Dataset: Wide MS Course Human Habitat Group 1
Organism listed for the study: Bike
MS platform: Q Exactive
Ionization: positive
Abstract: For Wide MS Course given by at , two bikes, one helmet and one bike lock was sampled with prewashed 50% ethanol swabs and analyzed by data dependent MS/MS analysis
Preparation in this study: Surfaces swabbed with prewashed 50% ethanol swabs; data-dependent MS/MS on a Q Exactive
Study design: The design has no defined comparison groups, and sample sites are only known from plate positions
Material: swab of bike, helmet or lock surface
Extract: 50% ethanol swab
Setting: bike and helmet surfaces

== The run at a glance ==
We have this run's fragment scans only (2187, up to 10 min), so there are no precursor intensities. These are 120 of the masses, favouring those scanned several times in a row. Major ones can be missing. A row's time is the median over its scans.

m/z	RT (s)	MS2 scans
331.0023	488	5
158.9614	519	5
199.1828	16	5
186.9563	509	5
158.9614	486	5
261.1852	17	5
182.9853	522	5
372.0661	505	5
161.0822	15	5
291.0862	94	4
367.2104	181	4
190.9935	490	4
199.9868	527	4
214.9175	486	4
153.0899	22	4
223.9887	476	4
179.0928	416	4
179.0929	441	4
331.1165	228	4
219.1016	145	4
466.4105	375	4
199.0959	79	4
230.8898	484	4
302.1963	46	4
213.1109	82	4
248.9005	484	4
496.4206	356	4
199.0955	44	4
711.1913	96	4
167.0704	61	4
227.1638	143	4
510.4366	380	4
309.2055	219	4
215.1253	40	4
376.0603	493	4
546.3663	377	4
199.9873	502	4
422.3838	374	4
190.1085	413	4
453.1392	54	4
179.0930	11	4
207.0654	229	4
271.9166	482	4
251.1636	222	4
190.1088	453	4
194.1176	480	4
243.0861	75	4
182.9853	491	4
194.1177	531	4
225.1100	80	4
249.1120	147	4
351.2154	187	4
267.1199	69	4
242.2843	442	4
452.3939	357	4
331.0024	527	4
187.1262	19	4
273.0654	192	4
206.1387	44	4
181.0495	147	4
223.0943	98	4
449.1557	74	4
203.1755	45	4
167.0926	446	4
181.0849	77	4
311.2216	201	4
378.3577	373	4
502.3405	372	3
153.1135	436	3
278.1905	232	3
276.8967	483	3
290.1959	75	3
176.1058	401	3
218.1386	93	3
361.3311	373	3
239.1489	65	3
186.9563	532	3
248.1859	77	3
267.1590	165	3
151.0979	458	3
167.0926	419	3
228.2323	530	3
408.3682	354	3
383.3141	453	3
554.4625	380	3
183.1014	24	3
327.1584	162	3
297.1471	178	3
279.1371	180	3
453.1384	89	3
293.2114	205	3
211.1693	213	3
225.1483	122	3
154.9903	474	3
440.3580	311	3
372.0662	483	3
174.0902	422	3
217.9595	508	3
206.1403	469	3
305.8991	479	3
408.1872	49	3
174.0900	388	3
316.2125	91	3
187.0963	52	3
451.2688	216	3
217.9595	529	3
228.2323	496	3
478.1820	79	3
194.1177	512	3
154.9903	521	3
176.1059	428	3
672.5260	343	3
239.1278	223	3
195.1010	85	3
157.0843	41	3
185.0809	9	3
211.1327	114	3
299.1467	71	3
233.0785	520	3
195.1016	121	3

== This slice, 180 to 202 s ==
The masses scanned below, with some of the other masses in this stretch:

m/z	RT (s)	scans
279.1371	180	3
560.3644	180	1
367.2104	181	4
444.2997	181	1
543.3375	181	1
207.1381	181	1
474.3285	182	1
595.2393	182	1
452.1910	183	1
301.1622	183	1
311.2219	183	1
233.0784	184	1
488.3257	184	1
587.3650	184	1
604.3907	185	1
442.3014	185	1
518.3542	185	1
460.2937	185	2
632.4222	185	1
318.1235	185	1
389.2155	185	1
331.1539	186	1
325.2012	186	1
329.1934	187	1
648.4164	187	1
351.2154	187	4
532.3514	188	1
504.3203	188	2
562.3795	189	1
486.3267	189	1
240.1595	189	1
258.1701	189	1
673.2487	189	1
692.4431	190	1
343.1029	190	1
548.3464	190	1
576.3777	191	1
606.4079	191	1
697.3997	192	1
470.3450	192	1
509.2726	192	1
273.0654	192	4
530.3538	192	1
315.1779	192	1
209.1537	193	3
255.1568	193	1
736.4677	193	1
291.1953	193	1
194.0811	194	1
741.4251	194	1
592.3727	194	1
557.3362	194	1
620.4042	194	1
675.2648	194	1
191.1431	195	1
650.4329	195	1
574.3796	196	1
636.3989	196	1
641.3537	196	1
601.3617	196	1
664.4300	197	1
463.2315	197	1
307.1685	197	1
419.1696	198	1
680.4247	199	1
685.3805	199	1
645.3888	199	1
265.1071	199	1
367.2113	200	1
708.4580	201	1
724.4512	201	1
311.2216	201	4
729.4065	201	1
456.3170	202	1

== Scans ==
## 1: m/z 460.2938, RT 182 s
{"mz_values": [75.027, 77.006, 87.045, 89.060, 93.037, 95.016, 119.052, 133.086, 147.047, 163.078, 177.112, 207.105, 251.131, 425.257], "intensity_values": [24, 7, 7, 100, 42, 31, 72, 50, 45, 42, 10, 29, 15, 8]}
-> Small ions: 133.086 C6H13O3+, 89.060 C4H9O2+, 87.045 C4H7O2+. Possible markers: 133.086 (polyethylene glycol unit), 89.060 (polyethylene glycol unit). No formula scored well. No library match.

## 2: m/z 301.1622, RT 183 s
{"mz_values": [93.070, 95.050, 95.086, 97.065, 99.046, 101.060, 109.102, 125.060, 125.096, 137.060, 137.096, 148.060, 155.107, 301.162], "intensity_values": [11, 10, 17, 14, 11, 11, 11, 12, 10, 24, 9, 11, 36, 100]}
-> Small ions: 137.096 C9H13O+, 125.096 C8H13O+, 109.102 C8H13+, 101.060 C5H9O2+, 97.065 C6H9O+, 95.086 C7H11+, 95.050 C6H7O+, 93.070 C7H9+. No formula scored well. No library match.

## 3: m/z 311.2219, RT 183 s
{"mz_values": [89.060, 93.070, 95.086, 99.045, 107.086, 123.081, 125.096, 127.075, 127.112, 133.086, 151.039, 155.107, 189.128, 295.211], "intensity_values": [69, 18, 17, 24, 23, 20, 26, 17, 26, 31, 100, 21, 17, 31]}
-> Ion C18H31O4+, likely [M+H]+ of C18H30O4; structure open.
Assigned peaks:
  93.070 = C7H9+
  95.086 = C7H11+
  99.045 = C5H7O2+
  107.086 = C8H11+
  123.081 = C8H11O+
  125.096 = C8H13O+
  127.075 = C7H11O2+
  127.112 = C8H15O+
  151.039 = C8H7O3+
  155.107 = C9H15O2+

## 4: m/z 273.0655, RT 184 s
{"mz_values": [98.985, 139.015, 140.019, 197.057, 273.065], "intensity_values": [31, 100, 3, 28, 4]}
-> Ranked ion formulas (unconfirmed): C8H19O6P2+, score 0.22. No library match.

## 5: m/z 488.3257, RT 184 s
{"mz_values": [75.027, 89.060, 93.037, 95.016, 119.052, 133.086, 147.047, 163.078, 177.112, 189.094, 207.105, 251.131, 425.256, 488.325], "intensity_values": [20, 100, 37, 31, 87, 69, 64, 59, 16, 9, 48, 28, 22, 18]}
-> Small ions: 133.086 C6H13O3+, 89.060 C4H9O2+. Possible markers: 133.086 (polyethylene glycol unit), 89.060 (polyethylene glycol unit). No formula scored well. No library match.

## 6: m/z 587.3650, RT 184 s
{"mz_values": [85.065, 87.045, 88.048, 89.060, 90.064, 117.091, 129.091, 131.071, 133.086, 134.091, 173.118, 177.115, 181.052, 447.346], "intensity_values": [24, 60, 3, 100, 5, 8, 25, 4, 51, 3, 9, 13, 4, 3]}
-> Ion formula probably C27H55O13+. This ion alone may not settle the call.
Assigned peaks:
  85.065 = C5H9O+
  87.045 = C4H7O2+
  89.060 = C4H9O2+
  117.091 = C6H13O2+
  129.091 = C7H13O2+
  131.071 = C6H11O3+
  133.086 = C6H13O3+
  173.118 = C9H17O3+

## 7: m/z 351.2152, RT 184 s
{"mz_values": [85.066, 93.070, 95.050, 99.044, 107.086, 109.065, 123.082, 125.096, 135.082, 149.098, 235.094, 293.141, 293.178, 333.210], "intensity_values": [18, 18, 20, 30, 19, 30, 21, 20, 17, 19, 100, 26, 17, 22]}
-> Small ions: 125.096 C8H13O+, 109.065 C7H9O+, 107.086 C8H11+, 99.044 C5H7O2+, 95.050 C6H7O+, 93.070 C7H9+. No formula scored well. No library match.

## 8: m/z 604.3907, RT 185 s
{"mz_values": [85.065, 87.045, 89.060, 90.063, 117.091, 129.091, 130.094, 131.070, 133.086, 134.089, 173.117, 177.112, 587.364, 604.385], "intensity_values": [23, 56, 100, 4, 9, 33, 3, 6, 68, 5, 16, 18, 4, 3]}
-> [M+NH4]+ of C27H54O13; best candidate, uncertain: C=CCOCCOCCOCCOCCOCCOCCOCCOCCOCCOCCOCCOCCO.
Chance of each structure for C27H54O13 [M+NH4]+:
  C=CCOCCOCCOCCOCCOCCOCCOCCOCCOCCOCCOCCOCCO, p=0.56
  something else, p=0.44
Assigned peaks:
  85.065 = C5H9O+
  87.045 = C4H7O2+
  89.060 = C4H9O2+
  117.091 = C6H13O2+
  129.091 = C7H13O2+
  131.070 = C6H11O3+
  133.086 = C6H13O3+
  173.117 = C9H17O3+
  177.112 = C8H17O4+
  587.364 = C27H55O13+
  604.385 = C27H58NO13+ precursor

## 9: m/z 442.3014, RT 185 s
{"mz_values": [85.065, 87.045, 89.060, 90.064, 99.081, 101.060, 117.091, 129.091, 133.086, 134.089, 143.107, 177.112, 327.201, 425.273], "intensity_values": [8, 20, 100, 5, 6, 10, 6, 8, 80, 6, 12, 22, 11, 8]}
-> Ion formula probably C20H44NO9+.
Assigned peaks:
  85.065 = C5H9O+
  87.045 = C4H7O2+
  89.060 = C4H9O2+
  99.081 = C6H11O+
  101.060 = C5H9O2+
  117.091 = C6H13O2+
  129.091 = C7H13O2+
  133.086 = C6H13O3+
  143.107 = C8H15O2+
  177.112 = C8H17O4+
  327.201 = C14H31O8+
  425.273 = C20H41O9+

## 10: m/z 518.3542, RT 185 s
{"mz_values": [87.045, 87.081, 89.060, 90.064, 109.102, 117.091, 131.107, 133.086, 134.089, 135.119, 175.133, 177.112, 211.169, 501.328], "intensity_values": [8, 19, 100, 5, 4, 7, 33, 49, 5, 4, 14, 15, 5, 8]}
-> Ion C23H52NO11+, likely [M+NH4]+ of C23H48O11; structure open. Class: Organooxygen compounds.
Chance of each structure for C23H48O11 [M+NH4]+:
  CCCOCCOCCOCCOCCOCCOCCOCCOCCOCCOCCO, p=0.22
  CC(C)OCCOCCOCCOCCOCCOCCOCCOCCOCCOCCO, p=0.18
  something else, p=0.60
Assigned peaks:
  87.045 = C4H7O2+
  87.081 = C5H11O+
  89.060 = C4H9O2+
  109.102 = C8H13+
  117.091 = C6H13O2+
  131.107 = C7H15O2+
  133.086 = C6H13O3+
  175.133 = C9H19O3+
  177.112 = C8H17O4+
  211.169 = C13H23O2+
  501.328 = C23H49O11+

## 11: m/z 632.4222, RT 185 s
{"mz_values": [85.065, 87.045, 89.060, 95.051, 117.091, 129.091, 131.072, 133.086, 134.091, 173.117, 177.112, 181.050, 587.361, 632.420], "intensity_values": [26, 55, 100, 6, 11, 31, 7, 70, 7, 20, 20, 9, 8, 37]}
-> Small ions: 173.117 C9H17O3+, 133.086 C6H13O3+, 129.091 C7H13O2+, 117.091 C6H13O2+, 89.060 C4H9O2+, 87.045 C4H7O2+, 85.065 C5H9O+. Possible markers: 133.086 (polyethylene glycol unit), 89.060 (polyethylene glycol unit). No formula scored well. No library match.

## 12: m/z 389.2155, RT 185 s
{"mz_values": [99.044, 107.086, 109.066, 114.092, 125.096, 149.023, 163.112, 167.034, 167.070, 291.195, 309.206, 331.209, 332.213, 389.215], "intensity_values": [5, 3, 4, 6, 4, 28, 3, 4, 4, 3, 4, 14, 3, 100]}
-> Small ions: 163.112 C11H15O+, 125.096 C8H13O+, 114.092 C6H12NO+, 107.086 C8H11+, 99.044 C5H7O2+. No formula scored well. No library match.

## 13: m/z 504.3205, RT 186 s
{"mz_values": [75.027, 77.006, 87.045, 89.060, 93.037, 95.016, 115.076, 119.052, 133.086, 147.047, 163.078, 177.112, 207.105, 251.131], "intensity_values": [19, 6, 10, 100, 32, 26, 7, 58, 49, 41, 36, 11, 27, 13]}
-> Small ions: 133.086 C6H13O3+, 115.076 C6H11O2+, 89.060 C4H9O2+, 87.045 C4H7O2+. Possible markers: 133.086 (polyethylene glycol unit), 89.060 (polyethylene glycol unit). No formula scored well. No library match.

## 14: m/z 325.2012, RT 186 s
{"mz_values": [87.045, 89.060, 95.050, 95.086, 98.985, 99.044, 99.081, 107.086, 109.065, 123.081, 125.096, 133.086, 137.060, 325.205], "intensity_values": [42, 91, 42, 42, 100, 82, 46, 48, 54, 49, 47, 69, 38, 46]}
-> Ion C18H29O5+, likely [M+H]+ of C18H28O5; structure open.
Assigned peaks:
  87.045 = C4H7O2+
  95.050 = C6H7O+
  95.086 = C7H11+
  99.044 = C5H7O2+
  99.081 = C6H11O+
  107.086 = C8H11+
  109.065 = C7H9O+
  123.081 = C8H11O+
  125.096 = C8H13O+
  137.060 = C8H9O2+
  325.205 = C18H29O5+ precursor

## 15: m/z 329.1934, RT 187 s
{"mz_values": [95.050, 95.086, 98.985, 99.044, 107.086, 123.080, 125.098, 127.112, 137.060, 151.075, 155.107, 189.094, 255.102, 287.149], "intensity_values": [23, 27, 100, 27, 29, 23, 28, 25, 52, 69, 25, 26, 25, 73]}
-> Small ions: 127.112 C8H15O+, 123.080 C8H11O+, 107.086 C8H11+, 99.044 C5H7O2+, 95.086 C7H11+, 95.050 C6H7O+. No formula scored well. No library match.

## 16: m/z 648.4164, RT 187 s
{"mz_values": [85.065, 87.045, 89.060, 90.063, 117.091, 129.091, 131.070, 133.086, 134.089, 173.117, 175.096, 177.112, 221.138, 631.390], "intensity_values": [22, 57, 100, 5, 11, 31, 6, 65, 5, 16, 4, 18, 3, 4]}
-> [M+NH4]+ of C29H58O14; best candidate, uncertain: C=CCOCCOCCOCCOCCOCCOCCOCCOCCOCCOCCOCCOCCOCCO.
Chance of each structure for C29H58O14 [M+NH4]+:
  C=CCOCCOCCOCCOCCOCCOCCOCCOCCOCCOCCOCCOCCOCCO, p=0.50
  C=C(C)OCCOCCOCCOCCOCCOCCOCCOCCOCCOCCOCCOCCOCCO (in silico), p=0.03
  something else, p=0.47
Assigned peaks:
  85.065 = C5H9O+
  87.045 = C4H7O2+
  89.060 = C4H9O2+
  117.091 = C6H13O2+
  129.091 = C7H13O2+
  131.070 = C6H11O3+
  133.086 = C6H13O3+
  173.117 = C9H17O3+
  177.112 = C8H17O4+

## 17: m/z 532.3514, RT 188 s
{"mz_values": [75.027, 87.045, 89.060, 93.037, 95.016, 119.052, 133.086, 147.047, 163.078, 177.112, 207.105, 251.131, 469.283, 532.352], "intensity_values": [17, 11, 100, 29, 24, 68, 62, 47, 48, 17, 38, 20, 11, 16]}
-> Small ions: 133.086 C6H13O3+, 89.060 C4H9O2+, 87.045 C4H7O2+. Possible markers: 133.086 (polyethylene glycol unit), 89.060 (polyethylene glycol unit). No formula scored well. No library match.

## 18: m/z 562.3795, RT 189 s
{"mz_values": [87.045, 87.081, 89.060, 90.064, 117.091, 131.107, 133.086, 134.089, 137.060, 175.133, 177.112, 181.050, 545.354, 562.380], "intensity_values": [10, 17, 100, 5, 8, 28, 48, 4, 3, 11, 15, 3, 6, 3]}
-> Ion C25H56NO12+, likely [M+NH4]+ of C25H52O12; structure open.
Chance of each structure for C25H52O12 [M+NH4]+:
  CCCOCCOCCOCCOCCOCCOCCOCCOCCOCCOCCOCCO, p=0.43
  CC(C)OCCOCCOCCOCCOCCOCCOCCOCCOCCOCCOCCO, p=0.24
  something else, p=0.33
Assigned peaks:
  87.045 = C4H7O2+
  87.081 = C5H11O+
  89.060 = C4H9O2+
  117.091 = C6H13O2+
  131.107 = C7H15O2+
  133.086 = C6H13O3+
  175.133 = C9H19O3+
  177.112 = C8H17O4+
  545.354 = C25H53O12+
  562.380 = C25H56NO12+ precursor

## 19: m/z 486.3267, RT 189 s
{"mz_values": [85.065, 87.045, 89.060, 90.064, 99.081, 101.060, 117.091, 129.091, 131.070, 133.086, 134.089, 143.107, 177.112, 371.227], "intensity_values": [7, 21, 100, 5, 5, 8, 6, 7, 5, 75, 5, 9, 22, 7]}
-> Ion C22H48NO10+, likely [M+NH4]+ of C22H44O10; structure open.
Assigned peaks:
  85.065 = C5H9O+
  87.045 = C4H7O2+
  89.060 = C4H9O2+
  99.081 = C6H11O+
  101.060 = C5H9O2+
  117.091 = C6H13O2+
  129.091 = C7H13O2+
  131.070 = C6H11O3+
  133.086 = C6H13O3+
  143.107 = C8H15O2+
  177.112 = C8H17O4+
  371.227 = C16H35O9+

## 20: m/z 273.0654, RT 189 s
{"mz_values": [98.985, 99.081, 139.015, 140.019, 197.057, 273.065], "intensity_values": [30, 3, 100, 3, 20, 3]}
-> Ranked ion formulas (unconfirmed): C14H15ClNaO2+, score 0.16. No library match.

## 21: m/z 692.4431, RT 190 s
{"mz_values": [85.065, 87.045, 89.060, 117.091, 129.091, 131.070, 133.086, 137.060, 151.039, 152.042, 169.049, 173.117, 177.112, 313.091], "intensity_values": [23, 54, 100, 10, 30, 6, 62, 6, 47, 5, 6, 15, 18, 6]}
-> Ion C31H66NO15+, likely [M+NH4]+ of C31H62O15; structure open.
Chance of each structure for C31H62O15 [M+NH4]+:
  C=CCOCCOCCOCCOCCOCCOCCOCCOCCOCCOCCOCCOCCOCCOCCO, p=0.37
  C=C(C)OCCOCCOCCOCCOCCOCCOCCOCCOCCOCCOCCOCCOCCOCCO (in silico), p=0.03
  something else, p=0.60
Assigned peaks:
  85.065 = C5H9O+
  87.045 = C4H7O2+
  89.060 = C4H9O2+
  117.091 = C6H13O2+
  129.091 = C7H13O2+
  131.070 = C6H11O3+
  133.086 = C6H13O3+
  137.060 = C8H9O2+
  151.039 = C8H7O3+
  169.049 = C8H9O4+
  173.117 = C9H17O3+
  177.112 = C8H17O4+
  313.091 = C14H17O8+

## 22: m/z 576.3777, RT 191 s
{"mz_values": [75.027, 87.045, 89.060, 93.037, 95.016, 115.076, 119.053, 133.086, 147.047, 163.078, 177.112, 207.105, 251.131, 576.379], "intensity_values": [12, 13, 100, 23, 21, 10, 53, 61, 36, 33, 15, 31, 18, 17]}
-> Small ions: 133.086 C6H13O3+, 115.076 C6H11O2+, 89.060 C4H9O2+, 87.045 C4H7O2+. Possible markers: 133.086 (polyethylene glycol unit), 89.060 (polyethylene glycol unit). No formula scored well. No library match.

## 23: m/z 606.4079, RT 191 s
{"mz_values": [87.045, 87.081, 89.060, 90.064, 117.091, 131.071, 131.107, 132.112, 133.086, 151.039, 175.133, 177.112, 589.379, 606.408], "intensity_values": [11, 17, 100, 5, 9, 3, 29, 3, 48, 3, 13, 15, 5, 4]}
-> Ion C27H60NO13+, likely [M+NH4]+ of C27H56O13; structure open.
Chance of each structure for C27H56O13 [M+NH4]+:
  CCCOCCOCCOCCOCCOCCOCCOCCOCCOCCOCCOCCOCCO, p=0.28
  CC(C)OCCOCCOCCOCCOCCOCCOCCOCCOCCOCCOCCOCCO, p=0.24
  something else, p=0.48
Assigned peaks:
  87.045 = C4H7O2+
  87.081 = C5H11O+
  89.060 = C4H9O2+
  117.091 = C6H13O2+
  131.107 = C7H15O2+
  133.086 = C6H13O3+
  175.133 = C9H19O3+
  177.112 = C8H17O4+
  589.379 = C27H57O13+
  606.408 = C27H60NO13+ precursor

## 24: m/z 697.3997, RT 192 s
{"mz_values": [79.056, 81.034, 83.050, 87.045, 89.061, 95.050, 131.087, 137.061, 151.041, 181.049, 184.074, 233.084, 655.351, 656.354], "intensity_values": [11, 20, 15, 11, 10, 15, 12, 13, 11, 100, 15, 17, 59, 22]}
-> Elutes with scan 21, and the two masses fit one molecule, C31H62O15, as [M+NH4]+ there and [M+Na]+ here. So this ion is probably C31H62NaO15+.
Assigned peaks:
  81.034 = C5H5O+
  83.050 = C5H7O+
  95.050 = C6H7O+
  181.049 = C9H9O4+
  655.351 = C28H56NaO15+

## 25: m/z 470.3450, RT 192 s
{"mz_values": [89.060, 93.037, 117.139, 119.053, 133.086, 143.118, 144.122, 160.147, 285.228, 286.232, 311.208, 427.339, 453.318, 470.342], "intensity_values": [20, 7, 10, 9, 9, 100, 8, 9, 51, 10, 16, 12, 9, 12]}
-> Mass differences fit HNCO to 427.339. Small ions: 143.118 C7H15N2O+, 133.086 C6H13O3+, 117.139 C6H17N2+, 89.060 C4H9O2+. Possible markers: 89.060 (polyethylene glycol unit). Ranked ion formulas (unconfirmed): C22H44N7O4+, score 0.46. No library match.

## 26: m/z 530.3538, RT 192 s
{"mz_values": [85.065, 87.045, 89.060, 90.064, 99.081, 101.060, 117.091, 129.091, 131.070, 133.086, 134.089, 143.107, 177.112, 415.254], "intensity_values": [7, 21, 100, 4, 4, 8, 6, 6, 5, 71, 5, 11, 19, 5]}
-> Ion C24H52NO11+, likely [M+NH4]+ of C24H48O11; structure open.
Assigned peaks:
  85.065 = C5H9O+
  87.045 = C4H7O2+
  89.060 = C4H9O2+
  99.081 = C6H11O+
  101.060 = C5H9O2+
  117.091 = C6H13O2+
  129.091 = C7H13O2+
  131.070 = C6H11O3+
  133.086 = C6H13O3+
  143.107 = C8H15O2+
  177.112 = C8H17O4+
  415.254 = C18H39O10+

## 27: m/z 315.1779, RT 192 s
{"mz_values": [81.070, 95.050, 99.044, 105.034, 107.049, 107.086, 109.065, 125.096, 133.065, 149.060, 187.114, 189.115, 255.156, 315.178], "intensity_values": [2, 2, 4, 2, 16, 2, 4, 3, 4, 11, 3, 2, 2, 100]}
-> Mass differences fit C2H4O2 to 255.156. Small ions: 125.096 C8H13O+, 109.065 C7H9O+, 107.086 C8H11+, 107.049 C7H7O+, 99.044 C5H7O2+, 81.070 C6H9+. No formula scored well. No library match.

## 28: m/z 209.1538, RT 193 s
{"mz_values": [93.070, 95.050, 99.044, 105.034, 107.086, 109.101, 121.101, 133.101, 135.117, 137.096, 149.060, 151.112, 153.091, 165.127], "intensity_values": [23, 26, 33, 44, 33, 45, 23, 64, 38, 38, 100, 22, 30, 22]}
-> Ion C13H21O2+, likely [M+H]+ of C13H20O2; structure open.
Chance of each structure for C13H20O2 [M+H]+:
  CC(=O)C=CC12OC1(C)CCCC2(C)C, p=0.09
  CC1=CC(=O)CC(C)(C)C1C=CC(C)O, p=0.06
  something else, p=0.85
Assigned peaks:
  93.070 = C7H9+
  95.050 = C6H7O+
  99.044 = C5H7O2+
  105.034 = C7H5O+
  107.086 = C8H11+
  109.101 = C8H13+
  121.101 = C9H13+
  133.101 = C10H13+
  135.117 = C10H15+
  137.096 = C9H13O+
  151.112 = C10H15O+
  153.091 = C9H13O2+
  165.127 = C11H17O+

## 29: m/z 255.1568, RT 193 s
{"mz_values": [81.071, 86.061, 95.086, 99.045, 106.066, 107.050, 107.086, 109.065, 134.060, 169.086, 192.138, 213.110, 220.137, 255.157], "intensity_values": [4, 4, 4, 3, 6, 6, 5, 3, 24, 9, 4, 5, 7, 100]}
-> Ion formula probably C12H24NaO4+. This ion alone may not settle the call.

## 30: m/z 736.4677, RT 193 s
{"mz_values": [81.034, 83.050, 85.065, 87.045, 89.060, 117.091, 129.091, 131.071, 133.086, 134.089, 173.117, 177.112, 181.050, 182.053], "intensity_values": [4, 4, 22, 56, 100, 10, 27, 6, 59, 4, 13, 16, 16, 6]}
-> Ion formula probably C33H70NO16+.
Chance of each structure for C33H66O16 [M+NH4]+:
  C=CCOCCOCCOCCOCCOCCOCCOCCOCCOCCOCCOCCOCCOCCOCCOCCO, p=0.27
  C=C(C)OCCOCCOCCOCCOCCOCCOCCOCCOCCOCCOCCOCCOCCOCCOCCO (in silico), p=0.03
  something else, p=0.70
Assigned peaks:
  85.065 = C5H9O+
  87.045 = C4H7O2+
  89.060 = C4H9O2+
  117.091 = C6H13O2+
  129.091 = C7H13O2+
  131.071 = C6H11O3+
  133.086 = C6H13O3+
  173.117 = C9H17O3+
  177.112 = C8H17O4+
  181.050 = C9H9O4+

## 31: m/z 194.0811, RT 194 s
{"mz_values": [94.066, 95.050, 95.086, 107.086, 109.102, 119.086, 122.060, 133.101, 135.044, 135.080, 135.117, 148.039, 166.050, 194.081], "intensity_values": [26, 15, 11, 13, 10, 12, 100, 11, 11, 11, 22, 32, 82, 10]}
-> Ion C10H12NO3+, likely [M+H]+ of C10H11NO3; structure open.
Assigned peaks:
  94.066 = C6H8N+
  95.050 = C6H7O+
  95.086 = C7H11+
  107.086 = C8H11+
  119.086 = C9H11+
  122.060 = C7H8NO+
  135.044 = C8H7O2+
  135.080 = C9H11O+
  148.039 = C8H6NO2+
  166.050 = C8H8NO3+
  194.081 = C10H12NO3+ precursor

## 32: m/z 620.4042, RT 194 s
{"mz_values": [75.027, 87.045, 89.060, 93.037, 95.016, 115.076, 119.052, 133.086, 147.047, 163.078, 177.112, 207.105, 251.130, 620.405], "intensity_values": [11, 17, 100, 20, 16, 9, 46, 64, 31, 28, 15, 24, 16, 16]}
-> Ion formula probably C28H62NO11S+. The call may need more than this one scan.
Chance of each structure for C28H58O11S [M+NH4]+:
  CCCCCCCCCCCCCCOCCOCCOCCOCCOCCOCCOCCOS(=O)(=O)O, p=0.38
  something else, p=0.62
Assigned peaks:
  87.045 = C4H7O2+
  89.060 = C4H9O2+
  93.037 = C3H9OS+
  95.016 = C2H7O2S+
  115.076 = C6H11O2+
  119.052 = C5H11OS+
  133.086 = C6H13O3+
  147.047 = C6H11O2S+
  163.078 = C7H15O2S+
  177.112 = C8H17O4+
  207.105 = C9H19O3S+
  620.405 = C28H62NO11S+ precursor

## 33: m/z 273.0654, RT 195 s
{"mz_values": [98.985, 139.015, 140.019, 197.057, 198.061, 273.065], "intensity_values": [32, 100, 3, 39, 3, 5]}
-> Ranked ion formulas (unconfirmed): C8H19O6P2+, score 0.12. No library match.

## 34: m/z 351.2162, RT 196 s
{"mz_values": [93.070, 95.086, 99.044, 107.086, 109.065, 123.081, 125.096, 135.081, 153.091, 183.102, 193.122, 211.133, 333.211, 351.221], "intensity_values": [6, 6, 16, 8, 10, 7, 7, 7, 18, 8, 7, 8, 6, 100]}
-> Ranked ion formulas (unconfirmed): C20H31O5+, score 0.79. If C20H31O5+: assigned ions: 211.133 C12H19O3+, 193.122 C12H17O2+, 183.102 C10H15O3+, 153.091 C9H13O2+, 135.081 C9H11O+, 125.096 C8H13O+, 123.081 C8H11O+, 109.065 C7H9O+, 107.086 C8H11+, 99.044 C5H7O2+, 95.086 C7H11+, 93.070 C7H9+. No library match.

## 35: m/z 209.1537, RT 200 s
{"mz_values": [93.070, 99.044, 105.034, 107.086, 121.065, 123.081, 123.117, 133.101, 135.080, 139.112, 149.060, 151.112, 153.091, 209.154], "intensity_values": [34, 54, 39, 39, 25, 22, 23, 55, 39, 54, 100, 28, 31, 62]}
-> Ion C13H21O2+, likely [M+H]+ of C13H20O2; structure open.
Chance of each structure for C13H20O2 [M+H]+:
  CC(=O)C=CC12OC1(C)CCCC2(C)C, p=0.16
  CC(=O)C=CC1C(C)=CC(O)CC1(C)C, p=0.07
  something else, p=0.77
Assigned peaks:
  93.070 = C7H9+
  99.044 = C5H7O2+
  105.034 = C7H5O+
  107.086 = C8H11+
  121.065 = C8H9O+
  123.081 = C8H11O+
  123.117 = C9H15+
  133.101 = C10H13+
  135.080 = C9H11O+
  139.112 = C9H15O+
  151.112 = C10H15O+
  153.091 = C9H13O2+
  209.154 = C13H21O2+ precursor

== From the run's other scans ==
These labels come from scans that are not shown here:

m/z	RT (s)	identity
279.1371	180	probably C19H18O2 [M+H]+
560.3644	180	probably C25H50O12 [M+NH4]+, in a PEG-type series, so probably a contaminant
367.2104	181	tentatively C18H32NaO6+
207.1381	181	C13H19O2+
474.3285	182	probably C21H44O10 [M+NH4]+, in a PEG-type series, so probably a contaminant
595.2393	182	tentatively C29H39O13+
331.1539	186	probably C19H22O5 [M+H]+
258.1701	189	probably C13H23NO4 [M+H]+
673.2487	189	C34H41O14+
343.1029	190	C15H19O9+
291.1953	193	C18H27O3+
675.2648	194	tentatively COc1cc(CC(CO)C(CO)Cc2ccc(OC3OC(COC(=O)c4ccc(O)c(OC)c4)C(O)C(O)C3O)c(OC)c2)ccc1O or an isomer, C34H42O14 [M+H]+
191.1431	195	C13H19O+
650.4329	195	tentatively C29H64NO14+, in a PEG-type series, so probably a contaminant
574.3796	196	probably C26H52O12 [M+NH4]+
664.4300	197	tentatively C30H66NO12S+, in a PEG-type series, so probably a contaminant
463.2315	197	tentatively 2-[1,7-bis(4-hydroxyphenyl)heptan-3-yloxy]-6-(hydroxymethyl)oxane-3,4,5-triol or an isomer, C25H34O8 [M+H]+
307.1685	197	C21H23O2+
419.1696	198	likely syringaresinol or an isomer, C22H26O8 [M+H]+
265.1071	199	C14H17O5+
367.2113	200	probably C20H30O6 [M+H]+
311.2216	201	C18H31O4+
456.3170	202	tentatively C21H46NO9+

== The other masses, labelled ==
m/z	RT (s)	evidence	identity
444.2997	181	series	probably a PEG-type polymer or detergent, in a series with steps of C2H4O
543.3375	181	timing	probably [M+H]+ of the molecule that gives 560.3644 (C25H50O12), in a PEG-type series, so probably a contaminant
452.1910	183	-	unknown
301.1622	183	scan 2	unknown
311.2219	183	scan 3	probably C18H30O4 [M+H]+
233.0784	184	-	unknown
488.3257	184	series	probably a PEG-type polymer or detergent, in a series with steps of C2H4O
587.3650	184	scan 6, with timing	probably [M+H]+ of the molecule that gives 604.3907 (tentatively C=CCOCCOCCOCCOCCOCCOCCOCCOCCOCCOCCOCCOCCO), usually a lab contaminant
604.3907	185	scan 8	tentatively C=CCOCCOCCOCCOCCOCCOCCOCCOCCOCCOCCOCCOCCO, C27H54O13 [M+NH4]+, usually a lab contaminant
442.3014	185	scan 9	tentatively C20H44NO9+
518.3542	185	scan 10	probably C23H48O11 [M+NH4]+, in a PEG-type series, so probably a contaminant
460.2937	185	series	probably a PEG-type polymer or detergent, in a series with steps of C2H4O
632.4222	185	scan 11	unknown
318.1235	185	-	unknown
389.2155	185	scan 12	unknown
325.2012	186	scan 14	probably C18H28O5 [M+H]+
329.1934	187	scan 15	unknown
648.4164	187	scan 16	tentatively C=CCOCCOCCOCCOCCOCCOCCOCCOCCOCCOCCOCCOCCOCCO, C29H58O14 [M+NH4]+, usually a lab contaminant
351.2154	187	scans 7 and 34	unknown
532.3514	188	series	probably a PEG-type polymer or detergent, in a series with steps of C2H4O
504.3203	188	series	probably a PEG-type polymer or detergent, in a series with steps of C2H4O
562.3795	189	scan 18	probably C25H52O12 [M+NH4]+, in a PEG-type series, so probably a contaminant
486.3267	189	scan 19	probably C22H44O10 [M+NH4]+
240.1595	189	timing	probably [M+H-H2O]+ of the molecule that gives 258.1701 (C13H23NO4)
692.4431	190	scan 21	probably C31H62O15 [M+NH4]+, in a PEG-type series, so probably a contaminant
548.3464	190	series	probably a PEG-type polymer or detergent, in a series with steps of C2H4O
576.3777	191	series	probably a PEG-type polymer or detergent, in a series with steps of C2H4O
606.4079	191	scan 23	probably C27H56O13 [M+NH4]+, in a PEG-type series, so probably a contaminant
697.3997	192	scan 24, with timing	probably [M+Na]+ of the molecule that gives 692.4431 (C31H62O15), in a PEG-type series, so probably a contaminant
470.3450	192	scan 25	unknown
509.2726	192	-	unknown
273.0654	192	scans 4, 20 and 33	unknown
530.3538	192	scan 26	probably C24H48O11 [M+NH4]+
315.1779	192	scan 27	unknown
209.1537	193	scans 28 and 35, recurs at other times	probably C13H20O2 [M+H]+ (perhaps background, or a peak's tail)
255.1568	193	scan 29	tentatively C12H24NaO4+
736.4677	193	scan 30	tentatively C33H70NO16+, in a PEG-type series, so probably a contaminant
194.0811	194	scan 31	probably C10H11NO3 [M+H]+
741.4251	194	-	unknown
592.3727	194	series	probably a PEG-type polymer or detergent, in a series with steps of C2H4O
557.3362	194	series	probably a PEG-type polymer or detergent, in a series with steps of C2H4O
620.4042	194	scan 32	tentatively C28H62NO11S+, in a PEG-type series, so probably a contaminant
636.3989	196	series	probably a PEG-type polymer or detergent, in a series with steps of C2H4O
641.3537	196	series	probably a PEG-type polymer or detergent, in a series with steps of C2H4O
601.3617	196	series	probably a PEG-type polymer or detergent, in a series with steps of C2H4O
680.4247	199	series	probably a PEG-type polymer or detergent, in a series with steps of C2H4O
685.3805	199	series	probably a PEG-type polymer or detergent, in a series with steps of C2H4O
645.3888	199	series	probably a PEG-type polymer or detergent, in a series with steps of C2H4O
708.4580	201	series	probably a PEG-type polymer or detergent, in a series with steps of C2H4O
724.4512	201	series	probably a PEG-type polymer or detergent, in a series with steps of C2H4O
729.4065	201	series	probably a PEG-type polymer or detergent, in a series with steps of C2H4O

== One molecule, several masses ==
- At 180 s, 2 masses probably come from one molecule, C25H50O12, in a PEG-type series, so probably a contaminant: 560.3644 [M+NH4]+ and 543.3375 [M+H]+.
- At 185 s, 2 masses probably come from one molecule, tentatively C=CCOCCOCCOCCOCCOCCOCCOCCOCCOCCOCCOCCOCCO (C27H54O13), usually a lab contaminant: 604.3907 [M+NH4]+ and 587.3650 [M+H]+.
- At 189 s, 2 masses probably come from one molecule, C13H23NO4: 258.1701 [M+H]+ and 240.1595 [M+H-H2O]+.
- At 190 s, 2 masses probably come from one molecule, C31H62O15, in a PEG-type series, so probably a contaminant: 692.4431 [M+NH4]+ and 697.3997 [M+Na]+.